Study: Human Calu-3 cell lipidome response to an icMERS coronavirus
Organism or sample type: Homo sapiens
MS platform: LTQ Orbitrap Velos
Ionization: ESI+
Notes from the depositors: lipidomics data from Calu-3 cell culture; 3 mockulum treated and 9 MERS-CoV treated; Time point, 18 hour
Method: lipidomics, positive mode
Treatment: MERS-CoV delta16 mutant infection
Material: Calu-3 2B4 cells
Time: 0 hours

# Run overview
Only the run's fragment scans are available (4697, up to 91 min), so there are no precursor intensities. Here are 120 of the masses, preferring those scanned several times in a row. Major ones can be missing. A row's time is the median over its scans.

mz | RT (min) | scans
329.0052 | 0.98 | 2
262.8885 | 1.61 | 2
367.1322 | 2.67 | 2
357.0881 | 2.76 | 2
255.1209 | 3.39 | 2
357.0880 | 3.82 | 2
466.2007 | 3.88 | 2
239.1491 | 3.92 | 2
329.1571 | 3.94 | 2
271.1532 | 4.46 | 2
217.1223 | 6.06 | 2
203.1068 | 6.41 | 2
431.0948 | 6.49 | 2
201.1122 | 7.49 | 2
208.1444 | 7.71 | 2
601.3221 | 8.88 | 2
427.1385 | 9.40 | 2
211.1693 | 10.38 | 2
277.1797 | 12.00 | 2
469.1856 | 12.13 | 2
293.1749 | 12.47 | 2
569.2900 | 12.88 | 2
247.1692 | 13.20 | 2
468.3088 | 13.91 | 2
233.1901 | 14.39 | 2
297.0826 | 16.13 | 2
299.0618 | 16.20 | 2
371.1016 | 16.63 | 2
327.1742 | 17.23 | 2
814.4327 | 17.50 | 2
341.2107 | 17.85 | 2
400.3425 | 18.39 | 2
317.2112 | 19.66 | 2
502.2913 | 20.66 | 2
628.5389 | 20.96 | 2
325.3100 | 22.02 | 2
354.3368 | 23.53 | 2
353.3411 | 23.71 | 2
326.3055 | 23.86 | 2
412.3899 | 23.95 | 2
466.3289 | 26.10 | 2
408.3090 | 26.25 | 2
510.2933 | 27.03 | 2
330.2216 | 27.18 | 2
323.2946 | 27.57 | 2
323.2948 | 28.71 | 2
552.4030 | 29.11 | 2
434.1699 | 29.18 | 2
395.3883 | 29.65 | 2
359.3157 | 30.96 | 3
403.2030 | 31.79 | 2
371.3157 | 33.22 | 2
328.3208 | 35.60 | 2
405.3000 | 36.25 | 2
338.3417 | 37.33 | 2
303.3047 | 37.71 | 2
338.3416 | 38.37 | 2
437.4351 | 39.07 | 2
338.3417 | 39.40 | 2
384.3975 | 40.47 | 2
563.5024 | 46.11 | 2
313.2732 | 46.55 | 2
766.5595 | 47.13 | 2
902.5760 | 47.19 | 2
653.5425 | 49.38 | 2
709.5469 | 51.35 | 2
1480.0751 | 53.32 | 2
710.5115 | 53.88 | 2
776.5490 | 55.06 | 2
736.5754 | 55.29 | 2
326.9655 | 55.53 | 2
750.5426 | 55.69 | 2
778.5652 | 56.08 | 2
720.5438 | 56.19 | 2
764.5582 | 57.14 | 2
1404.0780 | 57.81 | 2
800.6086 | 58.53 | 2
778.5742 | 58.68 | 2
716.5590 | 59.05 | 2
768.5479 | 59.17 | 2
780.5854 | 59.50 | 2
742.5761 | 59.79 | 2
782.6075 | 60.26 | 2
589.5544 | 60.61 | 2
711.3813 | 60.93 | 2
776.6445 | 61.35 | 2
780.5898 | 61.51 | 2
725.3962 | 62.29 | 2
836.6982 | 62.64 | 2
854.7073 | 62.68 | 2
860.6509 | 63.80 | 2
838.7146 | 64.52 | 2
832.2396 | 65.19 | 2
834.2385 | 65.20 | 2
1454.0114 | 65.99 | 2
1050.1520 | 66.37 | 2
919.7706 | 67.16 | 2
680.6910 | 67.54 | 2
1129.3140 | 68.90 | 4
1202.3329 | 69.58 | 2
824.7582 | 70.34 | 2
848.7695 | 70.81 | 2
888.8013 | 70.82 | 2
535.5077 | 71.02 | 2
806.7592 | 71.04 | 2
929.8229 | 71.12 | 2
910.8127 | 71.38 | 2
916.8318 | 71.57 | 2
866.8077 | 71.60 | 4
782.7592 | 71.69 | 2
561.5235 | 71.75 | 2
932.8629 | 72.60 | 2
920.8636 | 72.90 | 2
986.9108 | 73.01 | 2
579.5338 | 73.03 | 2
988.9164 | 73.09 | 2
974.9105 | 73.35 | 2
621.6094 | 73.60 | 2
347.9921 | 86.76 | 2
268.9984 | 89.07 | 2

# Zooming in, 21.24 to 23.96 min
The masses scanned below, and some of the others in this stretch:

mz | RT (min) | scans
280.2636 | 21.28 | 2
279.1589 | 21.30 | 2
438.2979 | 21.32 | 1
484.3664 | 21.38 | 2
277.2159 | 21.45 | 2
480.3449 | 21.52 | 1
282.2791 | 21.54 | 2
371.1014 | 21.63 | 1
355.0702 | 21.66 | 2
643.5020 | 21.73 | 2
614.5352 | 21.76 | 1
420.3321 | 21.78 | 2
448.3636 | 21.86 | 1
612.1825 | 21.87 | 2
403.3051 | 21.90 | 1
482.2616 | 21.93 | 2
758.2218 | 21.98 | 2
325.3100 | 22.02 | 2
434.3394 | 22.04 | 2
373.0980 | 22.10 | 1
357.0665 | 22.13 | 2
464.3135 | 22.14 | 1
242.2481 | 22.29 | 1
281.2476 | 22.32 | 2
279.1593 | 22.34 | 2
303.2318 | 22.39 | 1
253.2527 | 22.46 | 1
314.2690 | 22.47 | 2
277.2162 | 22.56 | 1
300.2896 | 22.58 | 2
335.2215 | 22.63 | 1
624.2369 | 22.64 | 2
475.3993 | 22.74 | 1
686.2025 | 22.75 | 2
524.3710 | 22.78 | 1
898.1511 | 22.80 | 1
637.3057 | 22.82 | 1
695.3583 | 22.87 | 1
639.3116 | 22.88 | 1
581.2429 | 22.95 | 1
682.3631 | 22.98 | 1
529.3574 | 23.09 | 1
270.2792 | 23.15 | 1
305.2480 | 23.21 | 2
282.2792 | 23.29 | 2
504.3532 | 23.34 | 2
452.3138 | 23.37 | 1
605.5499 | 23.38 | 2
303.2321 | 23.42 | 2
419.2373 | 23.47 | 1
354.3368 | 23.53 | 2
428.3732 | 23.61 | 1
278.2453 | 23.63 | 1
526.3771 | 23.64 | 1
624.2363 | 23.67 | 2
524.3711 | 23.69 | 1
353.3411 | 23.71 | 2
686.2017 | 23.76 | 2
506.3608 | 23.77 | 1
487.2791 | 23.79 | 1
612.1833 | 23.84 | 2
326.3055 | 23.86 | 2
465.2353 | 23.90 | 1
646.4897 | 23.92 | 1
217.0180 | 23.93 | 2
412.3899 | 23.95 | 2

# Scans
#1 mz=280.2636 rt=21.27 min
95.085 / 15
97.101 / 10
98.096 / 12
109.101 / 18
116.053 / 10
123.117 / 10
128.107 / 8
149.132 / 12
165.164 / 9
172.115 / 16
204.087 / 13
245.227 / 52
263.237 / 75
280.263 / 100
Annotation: Probably FA 18:2 amide, C18H33NO, as [M+H]+.
Peak formulas, by exact mass:
  280.263 = precursor
  263.237 = C18H31O+ (NH3 lost)
  245.227 = C18H29+ (H2O + NH3 lost)
  165.164 = C12H21+ (C6H13NO lost)
  149.132 = C11H17+ (C7H17NO lost)
  128.107 = C7H14NO+ (C11H20 lost)
  123.117 = C9H15+ (C9H19NO lost)
  109.101 = C8H13+ (C10H21NO lost)
  98.096 = C6H12N+ (C12H22O lost)
  97.101 = C7H13+ (C11H21NO lost)
  95.085 = C7H11+ (C11H23NO lost)

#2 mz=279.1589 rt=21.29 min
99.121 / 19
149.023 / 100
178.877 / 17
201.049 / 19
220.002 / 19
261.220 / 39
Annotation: Ion C16H23O4+, likely [M+H]+ of C16H22O4; structure open.

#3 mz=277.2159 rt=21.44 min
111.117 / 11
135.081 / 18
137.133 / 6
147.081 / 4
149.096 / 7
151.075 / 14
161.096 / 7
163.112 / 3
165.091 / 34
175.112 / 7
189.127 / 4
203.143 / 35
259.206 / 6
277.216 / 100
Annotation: Ion formula C18H29O2+; adduct and structure open.
Peak formulas, by exact mass:
  277.216 = precursor
  259.206 = C18H27O+ (H2O lost)
  203.143 = C14H19O+ (C4H10O lost)
  189.127 = C13H17O+ (C5H12O lost)
  175.112 = C12H15O+ (C6H14O lost)
  165.091 = C10H13O2+ (C8H16 lost)
  163.112 = C11H15O+ (C7H14O lost)
  161.096 = C11H13O+ (C7H16O lost)
  151.075 = C9H11O2+ (C9H18 lost)
  149.096 = C10H13O+ (C8H16O lost)
  147.081 = C10H11O+ (C8H18O lost)
  137.133 = C10H17+ (C8H12O2 lost)
  135.081 = C9H11O+ (C9H18O lost)
  111.117 = C8H15+ (C10H14O2 lost)

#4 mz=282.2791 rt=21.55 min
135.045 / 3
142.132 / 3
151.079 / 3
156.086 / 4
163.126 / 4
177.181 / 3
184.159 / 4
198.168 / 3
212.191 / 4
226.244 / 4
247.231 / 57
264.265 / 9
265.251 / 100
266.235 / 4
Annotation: Best ion formula, uncertain: C18H36NO+.

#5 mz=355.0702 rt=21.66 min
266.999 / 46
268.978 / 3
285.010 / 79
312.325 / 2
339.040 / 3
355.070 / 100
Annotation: Likely siloxane background ion.

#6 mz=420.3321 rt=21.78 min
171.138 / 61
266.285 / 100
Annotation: Best ion formula, uncertain: C22H46NO6+.
Peak formulas, by exact mass:
  266.285 = C18H36N+ (C4H10O6 lost)
  171.138 = C10H19O2+

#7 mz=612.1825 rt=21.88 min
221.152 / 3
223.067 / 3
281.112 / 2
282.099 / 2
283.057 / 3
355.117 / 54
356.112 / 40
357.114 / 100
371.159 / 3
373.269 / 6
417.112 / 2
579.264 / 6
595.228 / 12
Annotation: Ranked ion formulas (unconfirmed): C29H30N3O12+ 0.10. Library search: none.

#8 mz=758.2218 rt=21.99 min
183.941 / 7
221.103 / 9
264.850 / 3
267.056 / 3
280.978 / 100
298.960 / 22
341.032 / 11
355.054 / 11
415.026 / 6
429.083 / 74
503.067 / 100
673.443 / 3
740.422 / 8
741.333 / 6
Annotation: Likely siloxane background ion. This scan alone may not settle the call.

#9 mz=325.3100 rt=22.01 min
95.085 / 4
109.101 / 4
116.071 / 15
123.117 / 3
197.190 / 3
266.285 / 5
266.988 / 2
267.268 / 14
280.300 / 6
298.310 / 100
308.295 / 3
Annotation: Ion formula C21H41O2+; adduct and structure open. This scan alone may not settle the call. Much of the strong signal is not assigned to this ion.

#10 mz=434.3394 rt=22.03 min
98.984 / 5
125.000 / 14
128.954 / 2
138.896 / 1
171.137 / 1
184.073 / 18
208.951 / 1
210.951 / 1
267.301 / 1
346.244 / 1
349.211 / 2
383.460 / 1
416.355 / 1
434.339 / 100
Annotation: Ranked ion formulas (unconfirmed): C23H49NO4P+ 0.36. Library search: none.

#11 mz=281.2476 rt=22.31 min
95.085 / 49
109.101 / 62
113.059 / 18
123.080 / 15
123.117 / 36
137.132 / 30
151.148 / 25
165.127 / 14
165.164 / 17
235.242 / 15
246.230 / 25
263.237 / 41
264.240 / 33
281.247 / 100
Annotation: Ion formula C18H33O2+; adduct and structure open.
Peak formulas, by exact mass:
  281.247 = precursor
  263.237 = C18H31O+ (H2O lost)
  235.242 = C17H31+ (CH2O2 lost)
  165.164 = C12H21+ (C6H12O2 lost)
  165.127 = C11H17O+ (C7H16O lost)
  151.148 = C11H19+ (C7H14O2 lost)
  137.132 = C10H17+ (C8H16O2 lost)
  123.117 = C9H15+ (C9H18O2 lost)
  123.080 = C8H11O+ (C10H22O lost)
  113.059 = C6H9O2+ (C12H24 lost)
  109.101 = C8H13+ (C10H20O2 lost)
  95.085 = C7H11+ (C11H22O2 lost)

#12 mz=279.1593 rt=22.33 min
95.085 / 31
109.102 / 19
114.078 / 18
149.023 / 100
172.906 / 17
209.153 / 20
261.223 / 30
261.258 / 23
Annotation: Ion C16H23O4+, likely [M+H]+ of C16H22O4; structure open. This scan alone may not settle the call.
Peak formulas, by exact mass:
  209.153 = C13H21O2+ (C3H2O2 lost)
  149.023 = C8H5O3+ (C8H18O lost)
  109.102 = C8H13+ (C8H10O4 lost)
  95.085 = C7H11+ (C9H12O4 lost)
Possible structures for C16H22O4 [M+H]+ (probability):
  Dibutyl phthalate, CCCCOC(=O)c1ccccc1C(=O)OCCCC 27%
  Octyl hydrogen phthalate, CCCCCCCCOC(=O)c1ccccc1C(=O)O 3%
  something else 70%

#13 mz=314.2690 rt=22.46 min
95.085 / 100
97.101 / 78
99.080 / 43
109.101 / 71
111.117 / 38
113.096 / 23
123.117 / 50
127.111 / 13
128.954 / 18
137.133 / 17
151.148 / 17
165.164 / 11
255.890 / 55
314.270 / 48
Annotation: Ion formula C18H36NO3+; adduct and structure open. Class: Allyl-type 1,3-dipolar organic compounds.
Peak formulas, by exact mass:
  314.270 = precursor
  165.164 = C12H21+ (C6H15NO3 lost)
  151.148 = C11H19+ (C7H17NO3 lost)
  137.133 = C10H17+ (C8H19NO3 lost)
  127.111 = C8H15O+ (C10H21NO2 lost)
  123.117 = C9H15+ (C9H21NO3 lost)
  113.096 = C7H13O+
  111.117 = C8H15+
  109.101 = C8H13+
  99.080 = C6H11O+
  97.101 = C7H13+
  95.085 = C7H11+

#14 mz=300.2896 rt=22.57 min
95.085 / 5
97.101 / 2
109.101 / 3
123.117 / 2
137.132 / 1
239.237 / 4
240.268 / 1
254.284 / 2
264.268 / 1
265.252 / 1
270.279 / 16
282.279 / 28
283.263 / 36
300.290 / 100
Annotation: Likely Palmitoylethanolamide, CCCCCCCCCCCCCCCC(=O)NCCO or a close isomer (C18H37NO2, [M+H]+).
Peak formulas, by exact mass:
  300.290 = precursor
  283.263 = C18H35O2+ (NH3 lost)
  282.279 = C18H36NO+ (H2O lost)
  270.279 = C17H36NO+ (CH2O lost)
  254.284 = C17H36N+ (CH2O2 lost)
  239.237 = C16H31O+ (C2H7NO lost)
  123.117 = C9H15+
  109.101 = C8H13+
  97.101 = C7H13+
  95.085 = C7H11+

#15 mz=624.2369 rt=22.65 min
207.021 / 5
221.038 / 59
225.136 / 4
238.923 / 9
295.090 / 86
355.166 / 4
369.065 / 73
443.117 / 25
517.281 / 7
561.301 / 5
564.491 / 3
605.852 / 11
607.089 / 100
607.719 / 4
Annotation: Likely siloxane background ion. This scan alone may not settle the call.

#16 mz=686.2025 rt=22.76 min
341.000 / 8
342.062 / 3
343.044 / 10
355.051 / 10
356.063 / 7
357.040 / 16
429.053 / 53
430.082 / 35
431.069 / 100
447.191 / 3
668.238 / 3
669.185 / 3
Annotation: Likely siloxane background ion. This scan alone may not settle the call.

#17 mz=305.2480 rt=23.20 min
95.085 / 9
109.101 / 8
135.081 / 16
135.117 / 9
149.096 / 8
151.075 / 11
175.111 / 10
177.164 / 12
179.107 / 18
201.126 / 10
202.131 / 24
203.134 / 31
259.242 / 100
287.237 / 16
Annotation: Losses from the precursor: H2O to 287.237, CH2O2 to 259.242. Low-mass fragments fit 149.096 C10H13O+, 135.117 C10H15+, 135.081 C9H11O+, 109.101 C8H13+, 95.085 C7H11+. No confident formula. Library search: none.

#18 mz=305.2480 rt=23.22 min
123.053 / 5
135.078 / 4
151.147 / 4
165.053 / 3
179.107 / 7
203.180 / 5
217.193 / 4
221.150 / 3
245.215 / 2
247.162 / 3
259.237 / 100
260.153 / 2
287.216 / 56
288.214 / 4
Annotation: Ion formula C20H33O2+; adduct and structure open. This scan alone may not settle the call. Much of the strong signal is not assigned to this ion.

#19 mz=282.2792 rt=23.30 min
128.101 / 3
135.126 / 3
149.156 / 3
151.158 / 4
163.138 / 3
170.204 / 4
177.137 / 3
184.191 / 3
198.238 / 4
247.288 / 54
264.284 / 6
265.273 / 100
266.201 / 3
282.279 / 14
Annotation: Best ion formula, uncertain: C18H36NO+. Much of the strong signal is not assigned to this ion.

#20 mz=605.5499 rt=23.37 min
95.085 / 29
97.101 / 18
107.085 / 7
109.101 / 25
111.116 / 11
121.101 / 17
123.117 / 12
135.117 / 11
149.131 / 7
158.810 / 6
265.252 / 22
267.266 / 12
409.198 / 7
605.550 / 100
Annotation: Ion C39H73O4+, likely [M+H-H2O]+ of C39H74O5; structure open.
Peak formulas, by exact mass:
  605.550 = precursor
  265.252 = C18H33O+
  135.117 = C10H15+
  123.117 = C9H15+
  121.101 = C9H13+
  111.116 = C8H15+
  109.101 = C8H13+
  107.085 = C8H11+
  97.101 = C7H13+
  95.085 = C7H11+

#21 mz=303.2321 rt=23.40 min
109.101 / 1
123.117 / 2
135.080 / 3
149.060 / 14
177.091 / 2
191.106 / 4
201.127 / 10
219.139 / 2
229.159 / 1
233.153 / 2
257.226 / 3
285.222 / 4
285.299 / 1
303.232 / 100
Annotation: Ion formula C20H31O2+; adduct and structure open.
Peak formulas, by exact mass:
  303.232 = precursor
  285.222 = C20H29O+ (H2O lost)
  257.226 = C19H29+ (CH2O2 lost)
  233.153 = C15H21O2+ (C5H10 lost)
  229.159 = C16H21O+ (C4H10O lost)
  219.139 = C14H19O2+ (C6H12 lost)
  201.127 = C14H17O+ (C6H14O lost)
  191.106 = C12H15O2+ (C8H16 lost)
  177.091 = C11H13O2+ (C9H18 lost)
  149.060 = C9H9O2+ (C11H22 lost)
  135.080 = C9H11O+ (C11H20O lost)
  123.117 = C9H15+ (C11H16O2 lost)
  109.101 = C8H13+ (C12H18O2 lost)

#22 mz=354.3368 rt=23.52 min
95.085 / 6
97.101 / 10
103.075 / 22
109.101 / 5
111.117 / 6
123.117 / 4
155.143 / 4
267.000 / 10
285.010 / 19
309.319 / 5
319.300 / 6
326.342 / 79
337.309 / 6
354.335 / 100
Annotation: Ion C22H44NO2+, likely [M+H]+ of C22H43NO2; structure open.
Peak formulas, by exact mass:
  354.335 = precursor
  337.309 = C22H41O2+ (NH3 lost)
  326.342 = C21H44NO+ (CO lost)
  319.300 = C22H39O+ (H2O + NH3 lost)
  155.143 = C10H19O+ (C12H25NO lost)
  123.117 = C9H15+
  111.117 = C8H15+
  109.101 = C8H13+
  103.075 = C5H11O2+
  97.101 = C7H13+
  95.085 = C7H11+

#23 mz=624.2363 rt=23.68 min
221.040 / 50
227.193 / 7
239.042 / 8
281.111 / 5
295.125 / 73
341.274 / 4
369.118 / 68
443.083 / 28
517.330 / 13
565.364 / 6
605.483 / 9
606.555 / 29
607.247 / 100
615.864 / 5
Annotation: Likely siloxane background ion. This scan alone may not settle the call.

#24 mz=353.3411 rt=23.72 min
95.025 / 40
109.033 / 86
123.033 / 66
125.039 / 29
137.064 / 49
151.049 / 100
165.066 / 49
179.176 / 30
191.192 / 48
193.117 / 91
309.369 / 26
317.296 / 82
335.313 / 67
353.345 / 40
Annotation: Ion formula C23H45O2+; adduct and structure open. This scan alone may not settle the call. Much of the strong signal is not assigned to this ion.

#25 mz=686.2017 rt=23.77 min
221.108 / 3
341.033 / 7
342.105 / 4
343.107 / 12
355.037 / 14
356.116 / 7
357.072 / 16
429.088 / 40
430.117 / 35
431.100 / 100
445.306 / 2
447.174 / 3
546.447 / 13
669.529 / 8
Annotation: Likely siloxane background ion. This scan alone may not settle the call.

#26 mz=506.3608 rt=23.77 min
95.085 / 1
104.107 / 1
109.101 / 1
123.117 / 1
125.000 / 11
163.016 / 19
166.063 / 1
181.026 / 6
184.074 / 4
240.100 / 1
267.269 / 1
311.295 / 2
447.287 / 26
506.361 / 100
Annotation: C26H52NO6P, seen as [M+H]+: LPC O-18:2. Compound class: ether lysophosphatidylcholine.
Peak formulas, by exact mass:
  506.361 = precursor
  447.287 = C23H44O6P+ (C3H9N lost)
  184.074 = C5H15NO4P+
  181.026 = C5H10O5P+
  163.016 = C5H8O4P+
  125.000 = C2H6O4P+

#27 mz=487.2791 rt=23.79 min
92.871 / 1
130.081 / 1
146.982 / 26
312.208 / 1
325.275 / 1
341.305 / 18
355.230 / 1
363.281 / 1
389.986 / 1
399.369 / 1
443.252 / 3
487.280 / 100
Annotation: Ion C23H45NaO7P+, likely [M+Na]+ of C23H45O7P; structure open. Class: Glycerophospholipids.
Peak formulas, by exact mass:
  487.280 = precursor
  443.252 = C21H41NaO6P+ (C2H4O lost)
  341.305 = C21H41O3+ (C2H4NaO4P lost)
  146.982 = C2H5NaO4P+
Possible structures for C23H45O7P [M+Na]+ (probability):
  CCCCCCCCCCCCCCCCCC(=O)OCC(O)COP1(=O)OCCO1 (in silico) 19%
  something else 81%

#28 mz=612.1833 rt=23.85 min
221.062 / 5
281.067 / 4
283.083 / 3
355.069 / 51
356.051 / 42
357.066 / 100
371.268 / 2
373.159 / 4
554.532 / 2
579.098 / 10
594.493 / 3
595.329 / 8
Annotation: Likely siloxane background ion. This scan alone may not settle the call.

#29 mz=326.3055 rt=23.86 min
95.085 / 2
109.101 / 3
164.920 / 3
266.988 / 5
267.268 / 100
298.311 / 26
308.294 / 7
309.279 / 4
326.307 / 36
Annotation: Ion C20H40NO2+, likely [M+H]+ of C20H39NO2; structure open.
Peak formulas, by exact mass:
  326.307 = precursor
  308.294 = C20H38NO+ (H2O lost)
  298.311 = C19H40NO+ (CO lost)
  267.268 = C18H35O+ (C2H5NO lost)
Possible structures for C20H39NO2 [M+H]+ (probability):
  N-(2-oxoethyl)octadecanamide, CCCCCCCCCCCCCCCCCC(=O)NCC=O 26%
  something else 74%

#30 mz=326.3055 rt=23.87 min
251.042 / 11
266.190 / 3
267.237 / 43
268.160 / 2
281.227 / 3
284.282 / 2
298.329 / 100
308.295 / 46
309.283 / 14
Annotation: Ion formula C20H40NO2+; adduct and structure open. Much of the strong signal is not assigned to this ion.

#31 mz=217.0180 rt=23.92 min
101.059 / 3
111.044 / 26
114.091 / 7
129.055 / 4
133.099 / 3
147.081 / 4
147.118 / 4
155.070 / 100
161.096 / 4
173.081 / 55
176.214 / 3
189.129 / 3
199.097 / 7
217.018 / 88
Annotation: Low-mass fragments fit 111.044 C6H7O2+. No confident formula. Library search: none.

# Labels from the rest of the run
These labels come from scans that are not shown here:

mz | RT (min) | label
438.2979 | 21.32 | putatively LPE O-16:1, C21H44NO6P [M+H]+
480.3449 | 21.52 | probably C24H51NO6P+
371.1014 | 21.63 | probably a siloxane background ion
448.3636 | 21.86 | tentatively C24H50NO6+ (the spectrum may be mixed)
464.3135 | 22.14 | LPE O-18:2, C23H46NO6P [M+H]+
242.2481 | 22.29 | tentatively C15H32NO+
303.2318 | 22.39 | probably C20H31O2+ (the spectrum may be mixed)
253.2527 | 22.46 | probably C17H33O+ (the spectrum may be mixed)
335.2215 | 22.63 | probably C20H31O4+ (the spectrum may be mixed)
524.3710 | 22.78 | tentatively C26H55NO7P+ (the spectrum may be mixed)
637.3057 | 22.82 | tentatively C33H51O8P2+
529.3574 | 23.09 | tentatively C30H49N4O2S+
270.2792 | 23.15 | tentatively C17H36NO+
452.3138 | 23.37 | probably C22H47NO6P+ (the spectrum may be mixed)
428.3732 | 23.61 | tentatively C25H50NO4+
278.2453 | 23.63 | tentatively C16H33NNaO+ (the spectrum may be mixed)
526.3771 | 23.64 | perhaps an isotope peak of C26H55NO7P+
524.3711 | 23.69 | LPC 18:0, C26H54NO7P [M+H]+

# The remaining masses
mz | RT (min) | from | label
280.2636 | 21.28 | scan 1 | likely FA 18:2 amide, C18H33NO [M+H]+
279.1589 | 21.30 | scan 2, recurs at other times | probably C16H22O4 [M+H]+ (perhaps background, or a peak's tail)
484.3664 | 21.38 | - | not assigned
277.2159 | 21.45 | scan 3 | C18H29O2+
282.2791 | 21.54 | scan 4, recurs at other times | tentatively C18H36NO+ (perhaps background, or a peak's tail)
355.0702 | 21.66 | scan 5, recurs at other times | probably a siloxane background ion (perhaps background, or a peak's tail)
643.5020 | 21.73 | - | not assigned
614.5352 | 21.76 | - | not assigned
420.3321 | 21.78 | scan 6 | tentatively C22H46NO6+
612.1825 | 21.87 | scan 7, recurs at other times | not assigned (perhaps background, or a peak's tail)
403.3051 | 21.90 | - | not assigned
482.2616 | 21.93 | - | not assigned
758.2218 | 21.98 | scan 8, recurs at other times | probably a siloxane background ion (perhaps background, or a peak's tail)
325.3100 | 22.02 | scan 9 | probably C21H41O2+ (the spectrum may be mixed)
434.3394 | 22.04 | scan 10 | not assigned
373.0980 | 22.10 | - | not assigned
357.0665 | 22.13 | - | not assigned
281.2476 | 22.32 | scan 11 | C18H33O2+
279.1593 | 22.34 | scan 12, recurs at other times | probably C16H22O4 [M+H]+ (perhaps background, or a peak's tail)
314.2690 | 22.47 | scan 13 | C18H36NO3+
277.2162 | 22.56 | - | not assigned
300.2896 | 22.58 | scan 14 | likely Palmitoylethanolamide or an isomer, C18H37NO2 [M+H]+
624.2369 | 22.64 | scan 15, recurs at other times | probably a siloxane background ion (perhaps background, or a peak's tail)
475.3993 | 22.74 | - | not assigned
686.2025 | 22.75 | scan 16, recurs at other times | probably a siloxane background ion (perhaps background, or a peak's tail)
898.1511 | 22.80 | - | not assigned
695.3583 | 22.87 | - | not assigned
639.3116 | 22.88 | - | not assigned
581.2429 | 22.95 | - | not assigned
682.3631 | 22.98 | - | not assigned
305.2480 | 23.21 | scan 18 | probably C20H33O2+ (the spectrum may be mixed)
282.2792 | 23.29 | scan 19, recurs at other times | tentatively C18H36NO+ (the spectrum may be mixed) (perhaps background, or a peak's tail)
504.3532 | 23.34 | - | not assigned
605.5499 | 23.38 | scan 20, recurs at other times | probably C39H74O5 [M+H-H2O]+ (perhaps background, or a peak's tail)
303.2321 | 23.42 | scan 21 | C20H31O2+
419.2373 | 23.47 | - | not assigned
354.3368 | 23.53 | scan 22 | probably C22H43NO2 [M+H]+
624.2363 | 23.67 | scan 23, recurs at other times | probably a siloxane background ion (perhaps background, or a peak's tail)
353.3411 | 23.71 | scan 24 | probably C23H45O2+ (the spectrum may be mixed)
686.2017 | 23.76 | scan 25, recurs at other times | probably a siloxane background ion (perhaps background, or a peak's tail)
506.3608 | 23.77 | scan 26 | putatively LPC O-18:2, C26H52NO6P [M+H]+
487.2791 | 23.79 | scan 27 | probably C23H45O7P [M+Na]+
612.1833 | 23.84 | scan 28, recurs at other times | probably a siloxane background ion (perhaps background, or a peak's tail)
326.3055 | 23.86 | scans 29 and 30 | probably C20H39NO2 [M+H]+
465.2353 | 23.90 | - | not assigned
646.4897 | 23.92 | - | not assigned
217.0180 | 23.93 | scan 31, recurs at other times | not assigned (perhaps background, or a peak's tail)
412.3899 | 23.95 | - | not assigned